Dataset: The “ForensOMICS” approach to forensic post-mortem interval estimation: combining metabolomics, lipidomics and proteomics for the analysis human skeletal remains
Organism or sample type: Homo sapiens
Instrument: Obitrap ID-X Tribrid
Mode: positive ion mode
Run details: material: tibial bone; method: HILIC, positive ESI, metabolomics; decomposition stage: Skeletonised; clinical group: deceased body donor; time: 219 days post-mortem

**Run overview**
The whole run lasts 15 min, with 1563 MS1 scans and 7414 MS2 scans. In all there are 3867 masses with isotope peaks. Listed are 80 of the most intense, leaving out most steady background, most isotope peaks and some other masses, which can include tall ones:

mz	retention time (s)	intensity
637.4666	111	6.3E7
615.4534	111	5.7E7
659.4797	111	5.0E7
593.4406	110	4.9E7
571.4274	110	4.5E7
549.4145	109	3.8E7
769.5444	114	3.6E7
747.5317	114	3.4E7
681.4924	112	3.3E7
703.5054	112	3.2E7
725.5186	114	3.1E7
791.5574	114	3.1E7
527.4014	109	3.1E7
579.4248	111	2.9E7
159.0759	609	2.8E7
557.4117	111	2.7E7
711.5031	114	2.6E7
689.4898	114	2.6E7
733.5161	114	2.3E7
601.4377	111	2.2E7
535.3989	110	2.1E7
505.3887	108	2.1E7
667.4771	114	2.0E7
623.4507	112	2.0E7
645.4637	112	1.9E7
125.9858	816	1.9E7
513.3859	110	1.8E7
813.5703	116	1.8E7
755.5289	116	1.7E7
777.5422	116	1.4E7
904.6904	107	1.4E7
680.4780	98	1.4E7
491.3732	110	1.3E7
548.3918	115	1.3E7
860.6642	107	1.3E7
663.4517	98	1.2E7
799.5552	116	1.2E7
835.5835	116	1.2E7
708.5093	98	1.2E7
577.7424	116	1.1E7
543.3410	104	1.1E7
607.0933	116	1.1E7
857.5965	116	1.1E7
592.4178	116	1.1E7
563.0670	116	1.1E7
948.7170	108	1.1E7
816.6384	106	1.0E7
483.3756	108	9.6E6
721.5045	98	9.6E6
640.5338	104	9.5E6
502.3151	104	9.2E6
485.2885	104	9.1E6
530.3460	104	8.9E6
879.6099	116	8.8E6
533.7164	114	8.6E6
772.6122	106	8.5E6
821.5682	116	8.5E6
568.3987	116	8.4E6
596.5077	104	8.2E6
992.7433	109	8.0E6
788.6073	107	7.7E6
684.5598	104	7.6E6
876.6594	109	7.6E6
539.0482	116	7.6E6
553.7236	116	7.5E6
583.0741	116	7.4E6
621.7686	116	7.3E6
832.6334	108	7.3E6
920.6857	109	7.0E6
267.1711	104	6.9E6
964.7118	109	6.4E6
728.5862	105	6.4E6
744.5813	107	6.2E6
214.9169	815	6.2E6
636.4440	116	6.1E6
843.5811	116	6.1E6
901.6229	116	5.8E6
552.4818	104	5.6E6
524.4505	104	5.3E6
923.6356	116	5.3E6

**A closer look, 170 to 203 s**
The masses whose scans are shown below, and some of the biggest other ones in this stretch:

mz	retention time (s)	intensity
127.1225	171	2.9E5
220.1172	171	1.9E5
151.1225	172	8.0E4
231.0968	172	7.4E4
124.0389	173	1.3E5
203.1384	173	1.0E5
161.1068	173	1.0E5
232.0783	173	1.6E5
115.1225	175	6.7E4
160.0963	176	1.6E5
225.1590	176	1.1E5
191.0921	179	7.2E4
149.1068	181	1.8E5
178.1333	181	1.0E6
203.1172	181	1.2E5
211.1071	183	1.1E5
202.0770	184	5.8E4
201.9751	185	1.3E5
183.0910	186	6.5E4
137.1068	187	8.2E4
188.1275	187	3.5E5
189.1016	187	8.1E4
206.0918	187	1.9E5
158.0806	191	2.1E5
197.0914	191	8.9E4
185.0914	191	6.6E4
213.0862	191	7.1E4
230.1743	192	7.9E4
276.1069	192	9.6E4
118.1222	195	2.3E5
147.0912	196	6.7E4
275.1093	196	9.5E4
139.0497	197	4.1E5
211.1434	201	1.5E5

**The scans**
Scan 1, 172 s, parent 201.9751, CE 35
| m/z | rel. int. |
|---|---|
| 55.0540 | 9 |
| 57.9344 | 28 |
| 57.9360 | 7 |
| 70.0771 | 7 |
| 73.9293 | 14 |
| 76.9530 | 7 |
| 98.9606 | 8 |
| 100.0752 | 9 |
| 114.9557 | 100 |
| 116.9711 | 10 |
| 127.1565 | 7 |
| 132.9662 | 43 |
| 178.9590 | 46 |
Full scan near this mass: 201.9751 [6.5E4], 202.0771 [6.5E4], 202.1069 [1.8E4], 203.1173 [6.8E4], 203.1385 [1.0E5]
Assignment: Likely inorganic or metal-containing ion. The spectrum may be mixed.

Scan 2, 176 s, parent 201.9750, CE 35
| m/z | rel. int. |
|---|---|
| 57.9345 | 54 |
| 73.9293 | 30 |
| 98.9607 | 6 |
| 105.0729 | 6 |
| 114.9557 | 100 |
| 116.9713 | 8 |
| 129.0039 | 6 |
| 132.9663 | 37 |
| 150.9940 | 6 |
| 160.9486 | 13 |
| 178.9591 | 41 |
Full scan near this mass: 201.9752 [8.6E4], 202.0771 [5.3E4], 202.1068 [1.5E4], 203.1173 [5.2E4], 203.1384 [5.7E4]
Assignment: Likely inorganic or metal-containing ion.

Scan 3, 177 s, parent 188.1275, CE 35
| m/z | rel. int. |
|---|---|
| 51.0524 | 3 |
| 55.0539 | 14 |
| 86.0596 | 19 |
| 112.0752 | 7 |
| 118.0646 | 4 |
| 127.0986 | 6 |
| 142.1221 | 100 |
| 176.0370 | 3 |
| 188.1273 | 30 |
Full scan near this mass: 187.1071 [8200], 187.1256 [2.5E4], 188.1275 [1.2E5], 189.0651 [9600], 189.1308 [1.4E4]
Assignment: Ion C9H18NO3+, likely [M+H]+ of C9H17NO3; structure open.

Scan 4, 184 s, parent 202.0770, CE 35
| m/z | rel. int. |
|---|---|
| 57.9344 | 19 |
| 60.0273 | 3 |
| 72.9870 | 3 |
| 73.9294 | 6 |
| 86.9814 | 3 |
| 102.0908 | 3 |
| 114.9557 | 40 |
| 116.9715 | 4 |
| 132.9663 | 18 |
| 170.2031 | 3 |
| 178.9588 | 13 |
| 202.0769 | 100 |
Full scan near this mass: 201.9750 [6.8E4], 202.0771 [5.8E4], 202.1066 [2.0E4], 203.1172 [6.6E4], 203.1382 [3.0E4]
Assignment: Likely inorganic or metal-containing ion. The spectrum may be mixed.

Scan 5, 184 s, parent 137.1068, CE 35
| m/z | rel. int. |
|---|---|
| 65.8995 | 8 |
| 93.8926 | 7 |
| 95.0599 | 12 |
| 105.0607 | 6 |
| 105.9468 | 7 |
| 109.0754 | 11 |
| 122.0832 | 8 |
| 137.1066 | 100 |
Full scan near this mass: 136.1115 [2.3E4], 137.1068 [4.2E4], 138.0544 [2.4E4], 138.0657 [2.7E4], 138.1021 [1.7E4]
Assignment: Assigned ions: 109.0754 C6H9N2+, 95.0599 C5H7N2+. Ion C8H13N2+, likely [M+H]+ of C8H12N2; structure open.
Ranked candidates for C8H12N2 [M+H]+:
  2-ethyl-3,5-dimethylpyrazine, CCc1ncc(C)nc1C: 0.26
  2-Isopropyl-5-methylpyrazine, Cc1cnc(C(C)C)cn1: 0.18
  3-Ethyl-2,5-dimethylpyrazine, CCc1nc(C)cnc1C: 0.12
  other: 0.44

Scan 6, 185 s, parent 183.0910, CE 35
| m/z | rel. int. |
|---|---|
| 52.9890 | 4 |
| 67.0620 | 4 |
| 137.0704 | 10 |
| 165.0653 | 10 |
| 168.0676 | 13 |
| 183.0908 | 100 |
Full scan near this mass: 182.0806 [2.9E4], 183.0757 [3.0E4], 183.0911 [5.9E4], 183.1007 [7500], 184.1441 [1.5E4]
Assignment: Ion formula probably C12H11N2+. The spectrum may be mixed.

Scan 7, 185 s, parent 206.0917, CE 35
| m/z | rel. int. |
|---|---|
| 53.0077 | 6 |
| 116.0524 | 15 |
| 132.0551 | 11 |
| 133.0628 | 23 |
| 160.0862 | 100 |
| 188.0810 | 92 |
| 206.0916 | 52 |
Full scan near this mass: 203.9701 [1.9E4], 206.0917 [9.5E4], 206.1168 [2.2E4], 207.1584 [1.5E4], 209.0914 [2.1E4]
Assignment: Ion C10H12N3O2+, likely [M+H]+ of C10H11N3O2; structure open.
Ranked candidates for C10H11N3O2 [M+H]+:
  4-(1H-imidazo[4,5-b]pyridin-2-yl)butanoic acid, O=C(O)CCCc1nc2ncccc2[nH]1: 0.46
  other: 0.54

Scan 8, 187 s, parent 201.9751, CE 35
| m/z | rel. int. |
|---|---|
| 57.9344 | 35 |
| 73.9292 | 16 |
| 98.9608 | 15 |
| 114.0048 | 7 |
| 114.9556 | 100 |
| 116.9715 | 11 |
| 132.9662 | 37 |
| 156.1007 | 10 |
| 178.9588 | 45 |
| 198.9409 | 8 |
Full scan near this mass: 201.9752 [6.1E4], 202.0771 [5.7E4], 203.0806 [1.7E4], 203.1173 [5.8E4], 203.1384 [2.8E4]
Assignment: Likely inorganic or metal-containing ion. The spectrum may be mixed.

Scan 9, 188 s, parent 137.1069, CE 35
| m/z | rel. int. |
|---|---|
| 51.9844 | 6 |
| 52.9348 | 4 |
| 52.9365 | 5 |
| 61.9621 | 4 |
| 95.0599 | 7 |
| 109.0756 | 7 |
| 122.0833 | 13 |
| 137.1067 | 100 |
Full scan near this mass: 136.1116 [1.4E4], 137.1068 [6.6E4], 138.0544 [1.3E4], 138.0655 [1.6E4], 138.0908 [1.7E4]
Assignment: Peaks explained: 109.0756 C6H9N2+, 95.0599 C5H7N2+. Ion C8H13N2+, likely [M+H]+ of C8H12N2; structure open.
Ranked candidates for C8H12N2 [M+H]+:
  2-ethyl-3,5-dimethylpyrazine, CCc1ncc(C)nc1C: 0.26
  3-Ethyl-2,5-dimethylpyrazine, CCc1nc(C)cnc1C: 0.09
  2-Methyl-3-propylpyrazine, CCCc1nccnc1C: 0.07
  other: 0.58

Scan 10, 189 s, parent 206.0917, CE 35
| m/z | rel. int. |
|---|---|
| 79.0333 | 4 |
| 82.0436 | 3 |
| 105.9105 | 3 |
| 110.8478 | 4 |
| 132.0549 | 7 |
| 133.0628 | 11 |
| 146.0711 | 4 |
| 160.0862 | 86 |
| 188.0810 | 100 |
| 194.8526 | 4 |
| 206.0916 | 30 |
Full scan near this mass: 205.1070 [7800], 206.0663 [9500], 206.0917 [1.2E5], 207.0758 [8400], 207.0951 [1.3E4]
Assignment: Ion C10H12N3O2+, likely [M+H]+ of C10H11N3O2; structure open.
Ranked candidates for C10H11N3O2 [M+H]+:
  4-(1H-imidazo[4,5-b]pyridin-2-yl)butanoic acid, O=C(O)CCCc1nc2ncccc2[nH]1: 0.46
  other: 0.54

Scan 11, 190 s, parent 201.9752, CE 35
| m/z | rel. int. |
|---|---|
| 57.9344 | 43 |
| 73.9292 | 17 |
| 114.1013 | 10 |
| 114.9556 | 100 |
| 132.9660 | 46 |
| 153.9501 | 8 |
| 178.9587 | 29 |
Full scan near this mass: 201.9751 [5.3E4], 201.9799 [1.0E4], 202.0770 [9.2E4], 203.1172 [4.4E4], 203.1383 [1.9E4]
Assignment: Likely inorganic or metal-containing ion. The spectrum may be mixed.

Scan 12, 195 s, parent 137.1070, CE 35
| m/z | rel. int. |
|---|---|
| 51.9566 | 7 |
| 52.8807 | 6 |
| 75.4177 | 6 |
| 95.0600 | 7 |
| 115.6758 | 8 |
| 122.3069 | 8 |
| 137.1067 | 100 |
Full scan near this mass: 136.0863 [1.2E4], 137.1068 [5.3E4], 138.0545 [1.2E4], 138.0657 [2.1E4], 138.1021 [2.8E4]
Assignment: Composition C8H13N2+; not identified further. This scan alone may not settle the call.

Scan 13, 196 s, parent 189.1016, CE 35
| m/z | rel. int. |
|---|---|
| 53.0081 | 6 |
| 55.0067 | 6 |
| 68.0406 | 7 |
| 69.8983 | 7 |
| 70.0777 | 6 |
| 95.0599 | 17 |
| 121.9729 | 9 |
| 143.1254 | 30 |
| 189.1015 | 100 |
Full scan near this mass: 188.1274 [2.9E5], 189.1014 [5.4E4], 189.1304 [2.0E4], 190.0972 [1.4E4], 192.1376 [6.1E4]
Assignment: Composition C11H13N2O+; not identified further. This scan alone may not settle the call.

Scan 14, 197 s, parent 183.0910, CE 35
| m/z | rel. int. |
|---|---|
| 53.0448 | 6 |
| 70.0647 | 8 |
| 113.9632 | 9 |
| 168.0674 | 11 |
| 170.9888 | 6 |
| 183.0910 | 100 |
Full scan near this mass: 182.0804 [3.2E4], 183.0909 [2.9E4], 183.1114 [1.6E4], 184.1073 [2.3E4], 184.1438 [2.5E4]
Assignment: Ion C12H11N2+, likely [M+H]+ of C12H10N2; structure open.

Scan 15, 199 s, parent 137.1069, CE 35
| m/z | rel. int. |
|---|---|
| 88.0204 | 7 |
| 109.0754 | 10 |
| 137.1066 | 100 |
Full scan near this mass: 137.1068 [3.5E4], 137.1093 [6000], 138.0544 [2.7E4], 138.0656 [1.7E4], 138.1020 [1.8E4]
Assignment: Ion C8H13N2+, likely [M+H]+ of C8H12N2; structure open. This scan alone may not settle the call.
Ranked candidates for C8H12N2 [M+H]+:
  2-ethyl-3,5-dimethylpyrazine, CCc1ncc(C)nc1C: 0.44
  3-Ethyl-2,5-dimethylpyrazine, CCc1nc(C)cnc1C: 0.16
  2,6-Diethylpyrazine, CCc1cncc(CC)n1: 0.04
  other: 0.36

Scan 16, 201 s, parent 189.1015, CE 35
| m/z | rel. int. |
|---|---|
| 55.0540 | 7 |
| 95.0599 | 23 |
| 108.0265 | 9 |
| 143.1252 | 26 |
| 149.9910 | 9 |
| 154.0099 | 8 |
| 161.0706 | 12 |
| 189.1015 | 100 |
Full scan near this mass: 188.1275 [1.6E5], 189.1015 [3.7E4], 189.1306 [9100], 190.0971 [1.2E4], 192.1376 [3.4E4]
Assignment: Composition C11H13N2O+; not identified further. This scan alone may not settle the call.

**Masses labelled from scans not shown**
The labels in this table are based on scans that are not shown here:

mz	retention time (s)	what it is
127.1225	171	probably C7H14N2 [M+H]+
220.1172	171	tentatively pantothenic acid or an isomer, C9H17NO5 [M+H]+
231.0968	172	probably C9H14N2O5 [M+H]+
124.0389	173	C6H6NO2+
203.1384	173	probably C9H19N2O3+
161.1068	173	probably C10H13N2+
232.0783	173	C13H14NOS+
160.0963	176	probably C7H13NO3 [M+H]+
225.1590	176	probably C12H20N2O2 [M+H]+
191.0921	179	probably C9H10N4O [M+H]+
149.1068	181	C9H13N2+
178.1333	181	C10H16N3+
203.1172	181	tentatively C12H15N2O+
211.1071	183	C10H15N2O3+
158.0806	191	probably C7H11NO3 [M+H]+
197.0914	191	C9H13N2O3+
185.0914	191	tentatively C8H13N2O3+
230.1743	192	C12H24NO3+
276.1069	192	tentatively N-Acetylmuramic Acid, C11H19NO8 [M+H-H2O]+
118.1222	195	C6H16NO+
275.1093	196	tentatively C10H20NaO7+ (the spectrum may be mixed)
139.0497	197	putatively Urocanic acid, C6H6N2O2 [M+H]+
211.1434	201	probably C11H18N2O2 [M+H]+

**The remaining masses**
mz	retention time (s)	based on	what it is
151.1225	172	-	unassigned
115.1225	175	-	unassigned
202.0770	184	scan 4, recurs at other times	probably an inorganic or metal-containing ion (perhaps background, or a peak's tail)
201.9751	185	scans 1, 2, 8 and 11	probably an inorganic or metal-containing ion
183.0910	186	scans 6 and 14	probably C12H10N2 [M+H]+
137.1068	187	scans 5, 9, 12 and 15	probably C8H12N2 [M+H]+
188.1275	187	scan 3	probably C9H17NO3 [M+H]+
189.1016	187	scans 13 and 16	probably C11H13N2O+
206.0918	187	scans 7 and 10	probably C10H11N3O2 [M+H]+
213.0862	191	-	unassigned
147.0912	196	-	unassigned